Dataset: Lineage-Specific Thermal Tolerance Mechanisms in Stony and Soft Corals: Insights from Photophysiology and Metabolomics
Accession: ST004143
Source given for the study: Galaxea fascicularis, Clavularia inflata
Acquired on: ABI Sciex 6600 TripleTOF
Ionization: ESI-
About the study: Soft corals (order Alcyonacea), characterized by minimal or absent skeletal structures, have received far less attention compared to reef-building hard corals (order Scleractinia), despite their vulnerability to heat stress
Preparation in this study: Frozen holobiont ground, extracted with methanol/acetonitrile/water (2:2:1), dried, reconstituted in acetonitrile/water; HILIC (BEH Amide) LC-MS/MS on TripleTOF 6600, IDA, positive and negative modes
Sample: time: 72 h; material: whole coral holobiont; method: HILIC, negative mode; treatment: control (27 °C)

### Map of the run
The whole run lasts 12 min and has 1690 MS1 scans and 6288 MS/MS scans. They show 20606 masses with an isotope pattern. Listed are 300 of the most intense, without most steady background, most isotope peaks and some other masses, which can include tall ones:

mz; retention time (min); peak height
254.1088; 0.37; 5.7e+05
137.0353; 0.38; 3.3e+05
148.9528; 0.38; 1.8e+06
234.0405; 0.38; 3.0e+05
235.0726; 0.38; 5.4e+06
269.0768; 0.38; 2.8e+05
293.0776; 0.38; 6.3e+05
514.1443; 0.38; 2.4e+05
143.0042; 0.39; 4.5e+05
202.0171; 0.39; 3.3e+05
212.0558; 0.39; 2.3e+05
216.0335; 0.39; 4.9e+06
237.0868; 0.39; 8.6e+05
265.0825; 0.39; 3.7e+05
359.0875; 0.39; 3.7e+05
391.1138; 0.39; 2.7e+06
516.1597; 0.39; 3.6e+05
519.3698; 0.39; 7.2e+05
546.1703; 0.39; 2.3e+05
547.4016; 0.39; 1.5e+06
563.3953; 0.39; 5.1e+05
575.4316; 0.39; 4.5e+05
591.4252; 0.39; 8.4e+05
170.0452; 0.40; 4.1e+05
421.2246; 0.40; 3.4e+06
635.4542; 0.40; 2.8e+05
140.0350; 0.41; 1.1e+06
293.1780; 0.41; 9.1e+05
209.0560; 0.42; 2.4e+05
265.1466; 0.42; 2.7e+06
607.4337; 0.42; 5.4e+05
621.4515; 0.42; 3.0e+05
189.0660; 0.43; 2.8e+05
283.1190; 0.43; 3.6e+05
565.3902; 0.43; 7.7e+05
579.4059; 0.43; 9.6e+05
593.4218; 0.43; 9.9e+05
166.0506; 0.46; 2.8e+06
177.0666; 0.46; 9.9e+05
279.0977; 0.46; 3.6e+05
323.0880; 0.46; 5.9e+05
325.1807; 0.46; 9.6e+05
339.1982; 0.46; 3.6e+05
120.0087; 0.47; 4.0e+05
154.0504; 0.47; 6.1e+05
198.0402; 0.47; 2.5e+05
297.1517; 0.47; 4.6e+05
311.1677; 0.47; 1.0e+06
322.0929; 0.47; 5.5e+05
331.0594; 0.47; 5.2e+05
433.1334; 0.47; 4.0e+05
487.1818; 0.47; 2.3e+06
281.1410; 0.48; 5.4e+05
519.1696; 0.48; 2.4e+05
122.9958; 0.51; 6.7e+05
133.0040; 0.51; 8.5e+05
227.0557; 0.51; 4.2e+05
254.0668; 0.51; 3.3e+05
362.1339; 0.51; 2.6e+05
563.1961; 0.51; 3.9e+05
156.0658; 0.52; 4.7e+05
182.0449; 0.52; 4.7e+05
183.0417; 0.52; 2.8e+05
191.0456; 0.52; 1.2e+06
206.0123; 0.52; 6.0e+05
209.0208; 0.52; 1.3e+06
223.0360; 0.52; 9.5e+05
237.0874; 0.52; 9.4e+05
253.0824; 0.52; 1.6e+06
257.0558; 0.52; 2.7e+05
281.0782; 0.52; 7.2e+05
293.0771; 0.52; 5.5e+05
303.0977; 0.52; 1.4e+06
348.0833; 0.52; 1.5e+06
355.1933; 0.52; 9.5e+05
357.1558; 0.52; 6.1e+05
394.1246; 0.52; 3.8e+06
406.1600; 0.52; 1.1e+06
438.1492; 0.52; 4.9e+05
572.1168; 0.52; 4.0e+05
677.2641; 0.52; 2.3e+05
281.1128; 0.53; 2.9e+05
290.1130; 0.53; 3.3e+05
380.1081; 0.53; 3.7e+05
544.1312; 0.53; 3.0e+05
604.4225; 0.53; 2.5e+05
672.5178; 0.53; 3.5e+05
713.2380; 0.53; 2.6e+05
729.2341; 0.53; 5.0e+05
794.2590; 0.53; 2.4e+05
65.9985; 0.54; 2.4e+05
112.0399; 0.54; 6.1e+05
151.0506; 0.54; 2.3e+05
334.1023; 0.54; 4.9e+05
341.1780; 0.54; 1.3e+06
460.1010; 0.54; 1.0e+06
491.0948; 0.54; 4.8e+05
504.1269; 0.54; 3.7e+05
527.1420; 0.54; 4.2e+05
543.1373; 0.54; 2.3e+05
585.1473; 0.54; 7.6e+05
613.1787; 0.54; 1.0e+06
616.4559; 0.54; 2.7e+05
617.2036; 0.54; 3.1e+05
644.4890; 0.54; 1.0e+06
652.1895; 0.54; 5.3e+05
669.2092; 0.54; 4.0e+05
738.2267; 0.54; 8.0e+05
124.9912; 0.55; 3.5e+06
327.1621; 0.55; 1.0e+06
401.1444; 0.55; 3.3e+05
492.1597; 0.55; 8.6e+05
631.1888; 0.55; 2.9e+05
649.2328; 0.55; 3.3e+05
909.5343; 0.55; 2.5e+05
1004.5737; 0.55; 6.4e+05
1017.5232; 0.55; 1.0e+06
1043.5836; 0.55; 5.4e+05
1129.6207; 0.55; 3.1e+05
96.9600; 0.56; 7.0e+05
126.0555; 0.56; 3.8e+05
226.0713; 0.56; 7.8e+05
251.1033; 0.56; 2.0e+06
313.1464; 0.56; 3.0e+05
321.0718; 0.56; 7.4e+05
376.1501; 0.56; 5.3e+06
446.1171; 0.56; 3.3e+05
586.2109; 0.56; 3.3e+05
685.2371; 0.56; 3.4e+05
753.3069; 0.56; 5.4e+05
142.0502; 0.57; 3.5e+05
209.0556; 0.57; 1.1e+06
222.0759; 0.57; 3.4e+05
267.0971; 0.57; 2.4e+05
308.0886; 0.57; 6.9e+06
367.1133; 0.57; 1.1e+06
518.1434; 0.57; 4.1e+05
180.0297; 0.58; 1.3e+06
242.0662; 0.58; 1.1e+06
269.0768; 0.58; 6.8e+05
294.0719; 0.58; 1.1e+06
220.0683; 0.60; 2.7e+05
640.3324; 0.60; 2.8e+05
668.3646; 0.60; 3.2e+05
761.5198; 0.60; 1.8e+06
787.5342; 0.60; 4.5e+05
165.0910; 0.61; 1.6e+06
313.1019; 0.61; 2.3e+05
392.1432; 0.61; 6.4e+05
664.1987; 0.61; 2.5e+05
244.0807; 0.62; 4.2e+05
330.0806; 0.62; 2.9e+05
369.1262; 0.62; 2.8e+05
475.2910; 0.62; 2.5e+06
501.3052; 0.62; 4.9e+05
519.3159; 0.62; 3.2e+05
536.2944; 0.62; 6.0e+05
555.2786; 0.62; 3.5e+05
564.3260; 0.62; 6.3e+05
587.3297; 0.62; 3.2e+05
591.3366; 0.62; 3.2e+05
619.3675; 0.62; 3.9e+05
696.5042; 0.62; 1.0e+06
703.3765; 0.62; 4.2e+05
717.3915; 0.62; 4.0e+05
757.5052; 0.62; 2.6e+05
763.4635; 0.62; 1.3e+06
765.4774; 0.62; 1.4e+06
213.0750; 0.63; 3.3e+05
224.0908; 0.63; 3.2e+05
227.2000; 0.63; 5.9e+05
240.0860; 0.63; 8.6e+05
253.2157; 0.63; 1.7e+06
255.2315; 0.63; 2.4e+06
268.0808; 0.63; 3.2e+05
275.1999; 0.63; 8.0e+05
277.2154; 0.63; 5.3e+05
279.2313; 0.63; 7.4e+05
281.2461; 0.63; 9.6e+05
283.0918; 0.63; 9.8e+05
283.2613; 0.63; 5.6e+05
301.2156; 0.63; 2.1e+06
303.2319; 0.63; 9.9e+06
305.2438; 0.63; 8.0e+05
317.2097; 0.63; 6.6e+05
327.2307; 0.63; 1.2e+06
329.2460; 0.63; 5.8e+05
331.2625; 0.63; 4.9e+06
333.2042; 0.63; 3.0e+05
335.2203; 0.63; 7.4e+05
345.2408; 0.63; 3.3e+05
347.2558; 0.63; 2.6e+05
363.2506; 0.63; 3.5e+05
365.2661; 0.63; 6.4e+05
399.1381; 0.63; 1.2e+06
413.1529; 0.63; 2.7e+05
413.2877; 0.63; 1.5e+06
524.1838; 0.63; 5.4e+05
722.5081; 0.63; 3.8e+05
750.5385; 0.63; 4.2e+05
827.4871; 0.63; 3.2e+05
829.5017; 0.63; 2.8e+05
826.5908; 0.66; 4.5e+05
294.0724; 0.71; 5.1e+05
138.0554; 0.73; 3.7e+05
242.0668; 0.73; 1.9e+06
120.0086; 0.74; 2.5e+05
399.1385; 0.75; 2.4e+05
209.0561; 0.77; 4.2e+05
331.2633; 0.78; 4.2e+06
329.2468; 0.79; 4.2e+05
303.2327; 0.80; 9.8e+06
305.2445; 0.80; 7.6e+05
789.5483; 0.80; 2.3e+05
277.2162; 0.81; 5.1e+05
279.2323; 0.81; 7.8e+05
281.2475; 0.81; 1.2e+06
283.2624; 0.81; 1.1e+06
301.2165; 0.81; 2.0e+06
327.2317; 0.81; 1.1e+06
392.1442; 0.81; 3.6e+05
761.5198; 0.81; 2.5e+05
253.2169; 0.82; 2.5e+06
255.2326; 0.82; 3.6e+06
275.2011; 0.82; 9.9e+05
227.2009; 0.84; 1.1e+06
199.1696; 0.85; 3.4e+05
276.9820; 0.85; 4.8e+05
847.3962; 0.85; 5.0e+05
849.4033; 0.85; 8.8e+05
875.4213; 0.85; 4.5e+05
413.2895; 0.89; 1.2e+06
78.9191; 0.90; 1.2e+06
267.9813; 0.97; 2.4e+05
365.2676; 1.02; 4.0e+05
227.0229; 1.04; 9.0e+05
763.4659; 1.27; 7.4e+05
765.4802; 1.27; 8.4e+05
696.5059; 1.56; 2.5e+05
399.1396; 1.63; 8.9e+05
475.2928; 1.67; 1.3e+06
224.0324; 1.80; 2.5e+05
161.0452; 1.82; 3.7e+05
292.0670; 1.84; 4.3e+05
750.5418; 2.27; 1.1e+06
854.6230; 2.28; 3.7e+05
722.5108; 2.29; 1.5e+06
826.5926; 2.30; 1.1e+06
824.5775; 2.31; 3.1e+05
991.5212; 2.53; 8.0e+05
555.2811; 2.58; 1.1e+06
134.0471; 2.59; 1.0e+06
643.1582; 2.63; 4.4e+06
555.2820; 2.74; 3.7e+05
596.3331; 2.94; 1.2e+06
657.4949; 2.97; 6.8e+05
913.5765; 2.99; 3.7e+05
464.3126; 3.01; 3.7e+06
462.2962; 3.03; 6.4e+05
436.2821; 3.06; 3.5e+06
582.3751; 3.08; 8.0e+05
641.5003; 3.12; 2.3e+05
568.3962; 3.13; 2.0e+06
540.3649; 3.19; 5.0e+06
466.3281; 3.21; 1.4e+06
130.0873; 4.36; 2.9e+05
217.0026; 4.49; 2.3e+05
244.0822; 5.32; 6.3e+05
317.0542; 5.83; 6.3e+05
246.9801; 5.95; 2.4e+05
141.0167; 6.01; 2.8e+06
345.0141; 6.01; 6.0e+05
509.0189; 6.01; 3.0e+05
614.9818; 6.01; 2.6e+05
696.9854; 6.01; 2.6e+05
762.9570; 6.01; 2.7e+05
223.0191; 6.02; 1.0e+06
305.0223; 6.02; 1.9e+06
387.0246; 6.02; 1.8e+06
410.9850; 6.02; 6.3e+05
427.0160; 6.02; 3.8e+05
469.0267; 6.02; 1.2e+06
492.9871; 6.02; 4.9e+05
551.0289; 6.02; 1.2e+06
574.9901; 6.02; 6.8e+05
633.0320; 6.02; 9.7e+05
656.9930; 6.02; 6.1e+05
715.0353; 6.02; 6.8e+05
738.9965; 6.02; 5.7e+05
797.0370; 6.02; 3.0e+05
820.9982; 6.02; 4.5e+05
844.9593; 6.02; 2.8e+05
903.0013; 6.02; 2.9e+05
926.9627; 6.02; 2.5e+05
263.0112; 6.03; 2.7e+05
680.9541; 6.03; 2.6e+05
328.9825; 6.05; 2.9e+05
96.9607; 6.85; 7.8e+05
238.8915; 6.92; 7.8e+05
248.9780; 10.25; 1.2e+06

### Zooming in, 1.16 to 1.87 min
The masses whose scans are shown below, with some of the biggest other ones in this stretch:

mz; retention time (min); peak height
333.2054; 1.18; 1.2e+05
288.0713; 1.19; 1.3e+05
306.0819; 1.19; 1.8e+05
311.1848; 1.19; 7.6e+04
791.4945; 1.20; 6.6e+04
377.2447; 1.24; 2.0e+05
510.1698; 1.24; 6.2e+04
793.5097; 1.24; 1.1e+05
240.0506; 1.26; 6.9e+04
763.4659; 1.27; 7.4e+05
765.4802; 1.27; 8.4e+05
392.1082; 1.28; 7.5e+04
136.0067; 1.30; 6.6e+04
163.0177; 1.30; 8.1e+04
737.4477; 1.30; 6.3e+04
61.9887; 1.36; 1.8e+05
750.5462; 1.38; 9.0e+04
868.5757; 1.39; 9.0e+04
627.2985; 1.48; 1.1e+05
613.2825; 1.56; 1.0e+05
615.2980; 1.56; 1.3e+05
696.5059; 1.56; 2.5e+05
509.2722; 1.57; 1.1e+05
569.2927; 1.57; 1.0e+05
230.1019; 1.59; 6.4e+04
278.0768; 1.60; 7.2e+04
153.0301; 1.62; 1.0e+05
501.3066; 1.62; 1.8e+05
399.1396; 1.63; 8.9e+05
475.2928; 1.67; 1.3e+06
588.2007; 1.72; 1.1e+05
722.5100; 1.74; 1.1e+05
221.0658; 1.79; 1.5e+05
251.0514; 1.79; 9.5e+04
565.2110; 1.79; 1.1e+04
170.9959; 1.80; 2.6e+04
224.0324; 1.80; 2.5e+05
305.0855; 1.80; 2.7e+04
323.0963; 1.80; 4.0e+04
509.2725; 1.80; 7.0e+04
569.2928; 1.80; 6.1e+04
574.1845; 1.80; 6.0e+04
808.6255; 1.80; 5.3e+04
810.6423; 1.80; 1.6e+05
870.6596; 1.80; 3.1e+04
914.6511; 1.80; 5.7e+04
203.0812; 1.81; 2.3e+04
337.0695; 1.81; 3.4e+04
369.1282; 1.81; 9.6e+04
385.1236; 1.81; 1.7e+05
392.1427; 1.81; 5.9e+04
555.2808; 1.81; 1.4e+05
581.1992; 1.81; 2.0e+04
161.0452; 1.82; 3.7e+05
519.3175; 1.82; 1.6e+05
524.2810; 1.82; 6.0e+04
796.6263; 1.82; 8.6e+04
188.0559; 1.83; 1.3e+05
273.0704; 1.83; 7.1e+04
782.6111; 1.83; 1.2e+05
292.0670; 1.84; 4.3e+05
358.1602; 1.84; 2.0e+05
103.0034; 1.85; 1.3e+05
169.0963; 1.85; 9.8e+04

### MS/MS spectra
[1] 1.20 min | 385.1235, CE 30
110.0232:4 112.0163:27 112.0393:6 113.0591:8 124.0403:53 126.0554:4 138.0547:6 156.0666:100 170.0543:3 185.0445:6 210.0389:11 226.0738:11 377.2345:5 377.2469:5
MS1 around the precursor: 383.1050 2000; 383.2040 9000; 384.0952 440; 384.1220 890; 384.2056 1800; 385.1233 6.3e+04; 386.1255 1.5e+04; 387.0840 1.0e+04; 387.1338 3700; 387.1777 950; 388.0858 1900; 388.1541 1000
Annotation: Ranked ion formulas (unconfirmed): C16H21N2O9-, score 0.43.

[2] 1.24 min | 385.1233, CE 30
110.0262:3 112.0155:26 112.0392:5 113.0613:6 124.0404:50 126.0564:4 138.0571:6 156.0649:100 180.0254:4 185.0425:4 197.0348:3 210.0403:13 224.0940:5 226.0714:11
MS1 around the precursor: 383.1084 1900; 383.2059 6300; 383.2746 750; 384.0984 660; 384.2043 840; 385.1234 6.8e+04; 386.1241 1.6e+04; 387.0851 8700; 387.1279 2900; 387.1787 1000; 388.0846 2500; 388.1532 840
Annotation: Ranked ion formulas (unconfirmed): C16H21N2O9-, score 0.44.

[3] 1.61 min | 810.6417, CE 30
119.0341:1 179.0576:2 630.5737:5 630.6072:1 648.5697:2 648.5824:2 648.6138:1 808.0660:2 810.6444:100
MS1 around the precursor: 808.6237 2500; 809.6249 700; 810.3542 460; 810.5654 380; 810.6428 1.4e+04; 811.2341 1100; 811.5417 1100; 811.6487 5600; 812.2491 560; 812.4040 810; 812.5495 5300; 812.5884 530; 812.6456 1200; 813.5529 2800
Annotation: Lipid HexCer 41:2;O3 (C47H89NO9, [M-H]-); chains and positions are not fixed.
Assigned peaks: 119.0341 = C4H7O4- | 179.0576 = C6H11O6- | 630.6072 = C38H80NO5- | 648.5824 = C37H78NO7- | 648.6138 = C45H78NO- | 810.6444 = precursor

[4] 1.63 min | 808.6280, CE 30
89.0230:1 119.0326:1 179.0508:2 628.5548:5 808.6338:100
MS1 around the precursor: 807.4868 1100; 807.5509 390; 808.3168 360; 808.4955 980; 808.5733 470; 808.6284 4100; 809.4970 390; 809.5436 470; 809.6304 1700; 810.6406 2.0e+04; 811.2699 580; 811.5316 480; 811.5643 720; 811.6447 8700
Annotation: C47H86NO9-; most likely C47H87NO9 as [M-H]-. No structure assigned.
Assigned peaks: 89.0230 = C3H5O3- | 179.0508 = C13H7O- | 628.5548 = C37H74NO6- | 808.6338 = precursor

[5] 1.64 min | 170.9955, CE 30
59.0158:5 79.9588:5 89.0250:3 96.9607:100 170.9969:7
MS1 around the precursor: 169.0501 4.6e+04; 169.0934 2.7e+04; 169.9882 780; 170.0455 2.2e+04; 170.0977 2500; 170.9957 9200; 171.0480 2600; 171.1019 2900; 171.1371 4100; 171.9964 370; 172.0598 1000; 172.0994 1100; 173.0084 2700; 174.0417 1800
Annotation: Tentative composition C3H7O6S-. The spectrum may be mixed.
Assigned peaks: 96.9607 = HO4S- | 170.9969 = precursor

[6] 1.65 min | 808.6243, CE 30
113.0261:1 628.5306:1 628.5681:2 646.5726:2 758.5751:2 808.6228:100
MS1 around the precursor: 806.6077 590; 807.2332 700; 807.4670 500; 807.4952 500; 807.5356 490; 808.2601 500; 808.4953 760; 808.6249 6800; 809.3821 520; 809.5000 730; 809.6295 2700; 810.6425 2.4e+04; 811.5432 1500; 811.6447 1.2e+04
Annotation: Probably HexCer 41:3;O3, C47H87NO9, as [M-H]-.
Assigned peaks: 628.5306 = C40H70NO4- | 628.5681 = C41H74NO3- | 646.5726 = C41H76NO4- | 808.6228 = precursor

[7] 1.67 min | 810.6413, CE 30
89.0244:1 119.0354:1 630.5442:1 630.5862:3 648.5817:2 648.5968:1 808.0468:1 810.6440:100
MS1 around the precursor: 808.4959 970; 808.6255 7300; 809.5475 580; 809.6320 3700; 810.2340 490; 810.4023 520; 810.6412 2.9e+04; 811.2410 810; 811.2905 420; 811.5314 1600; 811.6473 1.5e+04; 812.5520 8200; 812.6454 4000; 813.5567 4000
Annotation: Tentative composition C47H88NO9-.
Assigned peaks: 89.0244 = C3H5O3- | 119.0354 = C4H7O4- | 630.5442 = C40H72NO4- | 630.5862 = C41H76NO3- | 648.5817 = C37H78NO7- | 648.5968 = C41H78NO4- | 810.6440 = precursor

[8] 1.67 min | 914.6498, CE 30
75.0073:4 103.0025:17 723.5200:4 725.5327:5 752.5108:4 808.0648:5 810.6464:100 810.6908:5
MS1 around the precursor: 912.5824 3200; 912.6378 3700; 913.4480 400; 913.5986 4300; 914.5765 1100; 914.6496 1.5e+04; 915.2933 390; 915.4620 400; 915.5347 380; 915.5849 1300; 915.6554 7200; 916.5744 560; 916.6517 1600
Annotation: Tentative composition C50H93NO11P-. This ion alone may not settle the call.

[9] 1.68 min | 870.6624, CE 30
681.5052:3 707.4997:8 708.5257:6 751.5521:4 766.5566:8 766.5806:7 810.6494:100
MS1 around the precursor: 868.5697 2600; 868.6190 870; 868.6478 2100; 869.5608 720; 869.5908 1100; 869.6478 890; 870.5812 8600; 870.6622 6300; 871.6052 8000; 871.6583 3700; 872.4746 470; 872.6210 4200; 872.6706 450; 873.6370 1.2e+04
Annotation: Comes out with scan 3, and the two masses fit one molecule, C47H89NO9, as [M-H]- there and [M+CH3COO]- here. That would make the ion C49H92NO11-.
Assigned peaks: 708.5257 = C37H74NO11- | 766.5806 = C44H80NO9- | 810.6494 = C47H88NO9-

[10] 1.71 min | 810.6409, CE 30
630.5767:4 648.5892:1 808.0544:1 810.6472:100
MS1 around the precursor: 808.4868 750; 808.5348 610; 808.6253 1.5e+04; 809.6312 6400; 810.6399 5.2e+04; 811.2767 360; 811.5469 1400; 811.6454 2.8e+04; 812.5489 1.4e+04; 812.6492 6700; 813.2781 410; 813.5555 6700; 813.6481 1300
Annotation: C47H88NO9-; most likely C47H89NO9 as [M-H]-. No structure assigned. Class: Sphingolipids.
Assigned peaks: 630.5767 = C41H76NO3- | 648.5892 = C41H78NO4- | 810.6472 = precursor

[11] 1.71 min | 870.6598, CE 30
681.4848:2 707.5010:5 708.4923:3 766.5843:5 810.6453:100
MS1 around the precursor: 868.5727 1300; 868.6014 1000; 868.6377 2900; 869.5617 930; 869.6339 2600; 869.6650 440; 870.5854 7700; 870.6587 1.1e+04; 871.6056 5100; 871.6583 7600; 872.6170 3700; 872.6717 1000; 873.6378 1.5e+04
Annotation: Elutes with scan 3, and the two masses fit one molecule, C47H89NO9, as [M-H]- there and [M+CH3COO]- here. So this ion is probably C49H92NO11-.
Assigned peaks: 766.5843 = C44H80NO9- | 810.6453 = C47H88NO9-

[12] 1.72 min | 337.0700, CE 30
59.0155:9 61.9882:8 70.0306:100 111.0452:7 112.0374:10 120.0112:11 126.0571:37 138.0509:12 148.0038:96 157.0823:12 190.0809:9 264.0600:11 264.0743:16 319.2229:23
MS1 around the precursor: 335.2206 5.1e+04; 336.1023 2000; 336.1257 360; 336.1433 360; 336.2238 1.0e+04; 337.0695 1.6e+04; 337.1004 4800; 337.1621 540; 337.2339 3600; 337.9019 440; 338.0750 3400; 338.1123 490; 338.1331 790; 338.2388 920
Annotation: By mass alone: 70.0306 C3H4NO-, 59.0155 C2H3O2-.

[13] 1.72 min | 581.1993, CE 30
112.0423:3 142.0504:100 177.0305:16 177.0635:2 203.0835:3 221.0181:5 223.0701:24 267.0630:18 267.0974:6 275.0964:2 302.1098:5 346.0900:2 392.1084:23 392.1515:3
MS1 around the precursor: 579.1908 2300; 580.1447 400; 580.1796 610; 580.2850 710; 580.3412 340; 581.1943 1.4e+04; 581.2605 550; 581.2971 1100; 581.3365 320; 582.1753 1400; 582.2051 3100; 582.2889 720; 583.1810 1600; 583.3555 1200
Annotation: Ranked ion formulas (unconfirmed): C26H33N2O13-, score 0.11.

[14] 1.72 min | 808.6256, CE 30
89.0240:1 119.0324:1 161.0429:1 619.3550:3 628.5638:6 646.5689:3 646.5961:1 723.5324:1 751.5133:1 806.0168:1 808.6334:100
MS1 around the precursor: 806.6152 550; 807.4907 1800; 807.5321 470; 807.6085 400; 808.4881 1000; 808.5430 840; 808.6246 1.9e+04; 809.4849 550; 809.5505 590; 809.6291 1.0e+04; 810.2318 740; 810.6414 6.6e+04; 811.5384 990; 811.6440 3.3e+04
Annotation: Probably HexCer 41:3;O3, C47H87NO9, as [M-H]-.
Assigned peaks: 89.0240 = C3H5O3- | 628.5638 = C41H74NO3- | 723.5324 = C42H75O9- | 808.6334 = precursor

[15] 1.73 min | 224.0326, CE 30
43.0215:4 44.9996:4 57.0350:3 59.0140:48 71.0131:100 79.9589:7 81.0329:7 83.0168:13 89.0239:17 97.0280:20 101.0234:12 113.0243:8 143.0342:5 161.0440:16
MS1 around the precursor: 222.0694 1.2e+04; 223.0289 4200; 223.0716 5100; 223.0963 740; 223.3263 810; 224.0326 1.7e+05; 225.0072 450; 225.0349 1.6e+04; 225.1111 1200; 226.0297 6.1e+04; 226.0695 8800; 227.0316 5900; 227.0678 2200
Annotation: Tentative composition C7H11ClNO5-.
Assigned peaks: 59.0140 = C2H3O2- | 71.0131 = C3H3O2- | 81.0329 = C5H5O- | 89.0239 = C3H5O3- | 97.0280 = C5H5O2- | 101.0234 = C4H5O3- | 113.0243 = C5H5O3- | 143.0342 = C6H7O4- | 161.0440 = C6H9O5-

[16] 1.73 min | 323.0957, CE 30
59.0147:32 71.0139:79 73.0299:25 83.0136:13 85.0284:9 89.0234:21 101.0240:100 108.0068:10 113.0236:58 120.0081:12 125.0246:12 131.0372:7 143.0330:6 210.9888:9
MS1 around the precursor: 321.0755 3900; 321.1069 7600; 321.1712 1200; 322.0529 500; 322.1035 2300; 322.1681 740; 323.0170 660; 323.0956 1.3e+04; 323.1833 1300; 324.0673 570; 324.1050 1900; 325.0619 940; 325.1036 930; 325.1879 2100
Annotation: C12H19O10-; most likely C12H20O10 as [M-H]-. No structure assigned.
Assigned peaks: 59.0147 = C2H3O2- | 71.0139 = C3H3O2- | 73.0299 = C3H5O2- | 83.0136 = C4H3O2- | 85.0284 = C4H5O2- | 89.0234 = C3H5O3- | 101.0240 = C4H5O3- | 113.0236 = C5H5O3- | 125.0246 = C6H5O3- | 143.0330 = C6H7O4-
Ranked candidates for C12H20O10 [M-H]-: 16% OC1C2COC3OC(COC(O2)C(O)C1O)C(O)C(O)C3O | 3% OCC1OC(O)C(O)C(O)C1OC1OC2COC(C2O)C1O | 81% none of these

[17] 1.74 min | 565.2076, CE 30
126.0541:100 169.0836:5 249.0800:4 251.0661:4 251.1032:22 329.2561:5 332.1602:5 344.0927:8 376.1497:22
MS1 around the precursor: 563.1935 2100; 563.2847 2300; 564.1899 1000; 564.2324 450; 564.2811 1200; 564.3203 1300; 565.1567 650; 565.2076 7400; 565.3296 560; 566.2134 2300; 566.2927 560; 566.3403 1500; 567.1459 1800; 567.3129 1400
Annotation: Ranked ion formulas (unconfirmed): C18H38N4O14P-, score 0.08.

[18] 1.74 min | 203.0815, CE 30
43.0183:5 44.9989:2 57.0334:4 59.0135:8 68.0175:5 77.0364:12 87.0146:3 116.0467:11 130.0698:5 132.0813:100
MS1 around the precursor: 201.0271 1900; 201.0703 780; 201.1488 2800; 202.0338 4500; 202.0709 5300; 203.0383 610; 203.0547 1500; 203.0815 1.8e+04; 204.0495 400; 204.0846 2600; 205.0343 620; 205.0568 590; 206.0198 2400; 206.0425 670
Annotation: Tentative composition C11H11N2O2-.
Assigned peaks: 43.0183 = C2H3O- | 59.0135 = C2H3O2- | 132.0813 = C9H10N-

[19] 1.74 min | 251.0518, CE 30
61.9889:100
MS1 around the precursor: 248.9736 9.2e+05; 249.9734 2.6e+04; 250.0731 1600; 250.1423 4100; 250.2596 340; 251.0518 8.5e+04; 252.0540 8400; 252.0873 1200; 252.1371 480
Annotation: Elutes with scan 15, and the two masses fit one molecule, C7H11NO5, as [M+Cl]- there and [M+NO3]- here. From this scan alone: Tentative composition C10H12NaO6-. This ion alone may not settle the call. Much of the strong signal is not assigned to this ion.

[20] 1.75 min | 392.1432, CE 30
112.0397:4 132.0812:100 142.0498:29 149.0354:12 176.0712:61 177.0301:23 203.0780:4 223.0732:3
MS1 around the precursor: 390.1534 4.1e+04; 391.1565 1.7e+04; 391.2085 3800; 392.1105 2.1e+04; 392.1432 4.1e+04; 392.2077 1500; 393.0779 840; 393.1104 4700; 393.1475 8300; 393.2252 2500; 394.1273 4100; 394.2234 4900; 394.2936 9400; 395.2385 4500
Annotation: Ranked ion formulas (unconfirmed): C18H22N3O7-, score 0.22.

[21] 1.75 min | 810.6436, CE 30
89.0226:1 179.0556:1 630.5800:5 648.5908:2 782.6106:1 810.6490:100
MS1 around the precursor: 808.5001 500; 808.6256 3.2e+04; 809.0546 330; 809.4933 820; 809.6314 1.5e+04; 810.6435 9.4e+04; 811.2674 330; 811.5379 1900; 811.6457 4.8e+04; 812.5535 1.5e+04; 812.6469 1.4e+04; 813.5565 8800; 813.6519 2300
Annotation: Probably HexCer 41:2;O3, C47H89NO9, as [M-H]-.
Assigned peaks: 89.0226 = C3H5O3- | 179.0556 = C6H11O6- | 630.5800 = C41H76NO3- | 648.5908 = C41H78NO4- | 782.6106 = C45H84NO9- | 810.6490 = precursor

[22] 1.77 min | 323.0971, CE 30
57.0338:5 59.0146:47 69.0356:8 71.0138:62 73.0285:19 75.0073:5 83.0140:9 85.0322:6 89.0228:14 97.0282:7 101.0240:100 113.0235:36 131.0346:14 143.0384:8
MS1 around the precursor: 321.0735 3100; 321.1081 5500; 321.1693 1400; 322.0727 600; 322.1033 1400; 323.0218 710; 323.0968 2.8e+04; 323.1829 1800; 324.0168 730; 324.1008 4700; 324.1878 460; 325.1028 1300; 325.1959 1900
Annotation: The ion is C12H19O10-. Possibly formed in the source.
Assigned peaks: 57.0338 = C3H5O- | 59.0146 = C2H3O2- | 69.0356 = C4H5O- | 71.0138 = C3H3O2- | 73.0285 = C3H5O2- | 75.0073 = C2H3O3- | 83.0140 = C4H3O2- | 89.0228 = C3H5O3- | 97.0282 = C5H5O2- | 101.0240 = C4H5O3- | 113.0235 = C5H5O3- | 131.0346 = C5H7O4-

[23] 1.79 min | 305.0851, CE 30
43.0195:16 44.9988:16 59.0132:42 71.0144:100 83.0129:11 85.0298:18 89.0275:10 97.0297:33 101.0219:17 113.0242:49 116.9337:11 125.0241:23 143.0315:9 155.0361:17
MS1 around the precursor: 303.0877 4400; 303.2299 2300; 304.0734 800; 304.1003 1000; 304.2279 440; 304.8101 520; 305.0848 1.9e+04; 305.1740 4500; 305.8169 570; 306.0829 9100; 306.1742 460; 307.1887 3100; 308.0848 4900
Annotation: Appears at about the same time as scan 16, and together they fit one molecule, C12H20O10, as [M-H]- there and [M-H-H2O]- here. So this ion is probably C12H17O9-.
Assigned peaks: 43.0195 = C2H3O- | 44.9988 = CHO2- | 59.0132 = C2H3O2- | 71.0144 = C3H3O2- | 83.0129 = C4H3O2- | 85.0298 = C4H5O2- | 97.0297 = C5H5O2- | 113.0242 = C5H5O3- | 125.0241 = C6H5O3- | 155.0361 = C7H7O4-

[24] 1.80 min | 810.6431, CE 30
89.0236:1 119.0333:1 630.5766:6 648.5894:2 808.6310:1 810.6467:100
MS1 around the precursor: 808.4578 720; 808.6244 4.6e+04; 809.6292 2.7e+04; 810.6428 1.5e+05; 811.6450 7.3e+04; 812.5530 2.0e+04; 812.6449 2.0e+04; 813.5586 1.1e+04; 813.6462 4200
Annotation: Lipid HexCer 41:2;O3 (C47H89NO9, [M-H]-); chains and positions are not fixed.
Assigned peaks: 89.0236 = C3H5O3- | 119.0333 = C4H7O4- | 630.5766 = C41H76NO3- | 648.5894 = C41H78NO4- | 810.6467 = precursor

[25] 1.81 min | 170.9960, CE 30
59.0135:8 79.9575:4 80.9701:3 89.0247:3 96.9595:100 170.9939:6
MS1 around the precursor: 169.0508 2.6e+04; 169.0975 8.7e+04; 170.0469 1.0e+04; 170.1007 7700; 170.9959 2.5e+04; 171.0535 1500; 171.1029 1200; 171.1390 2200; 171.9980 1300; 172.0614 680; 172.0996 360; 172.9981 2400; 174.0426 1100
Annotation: Tentative composition C3H7O6S-.
Assigned peaks: 59.0135 = C2H3O2- | 96.9595 = HO4S-

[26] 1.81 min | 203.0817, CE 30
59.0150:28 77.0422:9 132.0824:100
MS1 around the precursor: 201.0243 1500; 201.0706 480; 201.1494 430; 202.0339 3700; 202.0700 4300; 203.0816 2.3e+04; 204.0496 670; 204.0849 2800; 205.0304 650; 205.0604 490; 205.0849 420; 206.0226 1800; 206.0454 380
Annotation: Tentative composition C11H11N2O2-.
Assigned peaks: 59.0150 = C2H3O2- | 132.0824 = C9H10N-

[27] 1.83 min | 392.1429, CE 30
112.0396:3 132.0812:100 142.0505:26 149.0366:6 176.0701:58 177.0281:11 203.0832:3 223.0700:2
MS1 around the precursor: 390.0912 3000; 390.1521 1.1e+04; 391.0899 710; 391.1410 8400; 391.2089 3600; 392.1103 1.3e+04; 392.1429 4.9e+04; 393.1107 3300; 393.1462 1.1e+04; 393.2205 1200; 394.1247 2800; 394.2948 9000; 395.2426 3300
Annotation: Ranked ion formulas (unconfirmed): C18H22N3O7-, score 0.21.

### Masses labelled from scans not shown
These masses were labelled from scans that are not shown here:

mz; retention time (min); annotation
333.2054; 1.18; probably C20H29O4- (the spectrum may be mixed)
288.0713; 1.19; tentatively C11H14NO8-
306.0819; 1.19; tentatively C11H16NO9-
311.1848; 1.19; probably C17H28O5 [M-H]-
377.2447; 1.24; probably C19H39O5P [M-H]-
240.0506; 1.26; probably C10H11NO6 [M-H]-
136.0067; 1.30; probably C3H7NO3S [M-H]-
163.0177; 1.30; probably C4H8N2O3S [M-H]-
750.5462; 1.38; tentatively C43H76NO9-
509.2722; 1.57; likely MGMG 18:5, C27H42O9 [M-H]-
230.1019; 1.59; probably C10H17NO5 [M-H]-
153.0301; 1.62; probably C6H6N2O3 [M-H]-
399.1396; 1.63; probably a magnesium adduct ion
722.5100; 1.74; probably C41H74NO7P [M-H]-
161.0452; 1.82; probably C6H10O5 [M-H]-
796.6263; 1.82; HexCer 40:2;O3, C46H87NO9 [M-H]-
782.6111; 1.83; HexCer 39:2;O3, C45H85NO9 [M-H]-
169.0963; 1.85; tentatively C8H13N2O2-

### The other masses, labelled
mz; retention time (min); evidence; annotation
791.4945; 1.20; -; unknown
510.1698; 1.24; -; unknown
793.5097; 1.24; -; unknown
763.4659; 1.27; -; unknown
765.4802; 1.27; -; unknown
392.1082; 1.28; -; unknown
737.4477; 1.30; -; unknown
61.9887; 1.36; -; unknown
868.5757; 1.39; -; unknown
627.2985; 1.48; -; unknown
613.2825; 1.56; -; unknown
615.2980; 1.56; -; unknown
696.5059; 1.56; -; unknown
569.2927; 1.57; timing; probably [M+CH3COO]- of the molecule that gives 509.2722 (likely MGMG 18:5)
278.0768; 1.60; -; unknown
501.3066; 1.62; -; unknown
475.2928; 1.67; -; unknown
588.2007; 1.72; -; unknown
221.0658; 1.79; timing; probably [M+CH3COO]- of the molecule that gives 161.0452 (C6H10O5)
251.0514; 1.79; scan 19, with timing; tentatively C10H12NaO6- (the spectrum may be mixed), though it may just be [M+NO3]- of the molecule that gives 224.0324 (tentatively C7H11NO5)
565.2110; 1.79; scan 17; unknown
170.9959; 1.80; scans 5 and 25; tentatively C3H7O6S- (the spectrum may be mixed)
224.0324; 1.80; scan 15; tentatively C7H11ClNO5-, which with 188.0559 fits [M+Cl]- of C7H11NO5
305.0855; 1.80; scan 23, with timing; probably [M-H-H2O]- of the molecule that gives 323.0963 (C12H20O10)
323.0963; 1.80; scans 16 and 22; probably C12H20O10 [M-H]-
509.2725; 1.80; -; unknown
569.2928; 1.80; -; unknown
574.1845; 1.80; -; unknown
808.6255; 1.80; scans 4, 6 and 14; likely HexCer 41:3;O3, C47H87NO9 [M-H]-
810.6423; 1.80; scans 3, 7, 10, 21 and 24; HexCer 41:2;O3, C47H89NO9 [M-H]-
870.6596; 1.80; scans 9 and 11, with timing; probably [M+CH3COO]- of the molecule that gives 810.6423 (HexCer 41:2;O3)
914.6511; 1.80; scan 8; tentatively C50H93NO11P-
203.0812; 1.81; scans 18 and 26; tentatively C11H11N2O2-
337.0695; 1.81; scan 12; unknown
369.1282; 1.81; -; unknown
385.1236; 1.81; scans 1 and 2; unknown
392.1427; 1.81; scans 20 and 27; unknown
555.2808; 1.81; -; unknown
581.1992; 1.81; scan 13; unknown
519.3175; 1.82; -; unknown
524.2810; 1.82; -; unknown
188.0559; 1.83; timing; probably [M-H]- of the molecule that gives 224.0324 (tentatively C7H11NO5)
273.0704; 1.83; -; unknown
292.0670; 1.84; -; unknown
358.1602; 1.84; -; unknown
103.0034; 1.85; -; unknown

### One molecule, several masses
- At 1.57 min, 2 masses probably come from one molecule, likely MGMG 18:5 (C27H42O9): 509.2722 [M-H]- and 569.2927 [M+CH3COO]-.
- At 1.80 min, 2 masses probably come from one molecule, HexCer 41:2;O3 (C47H89NO9): 810.6423 [M-H]- and 870.6596 [M+CH3COO]-.
- At 1.80 min, 2 masses probably come from one molecule, C12H20O10: 323.0963 [M-H]- and 305.0855 [M-H-H2O]-.
- At 1.80 min, 2 masses probably come from one molecule, C7H11NO5: 224.0324 [M+Cl]- and 188.0559 [M-H]-.
- At 1.82 min, 2 masses probably come from one molecule, C6H10O5: 161.0452 [M-H]- and 221.0658 [M+CH3COO]-.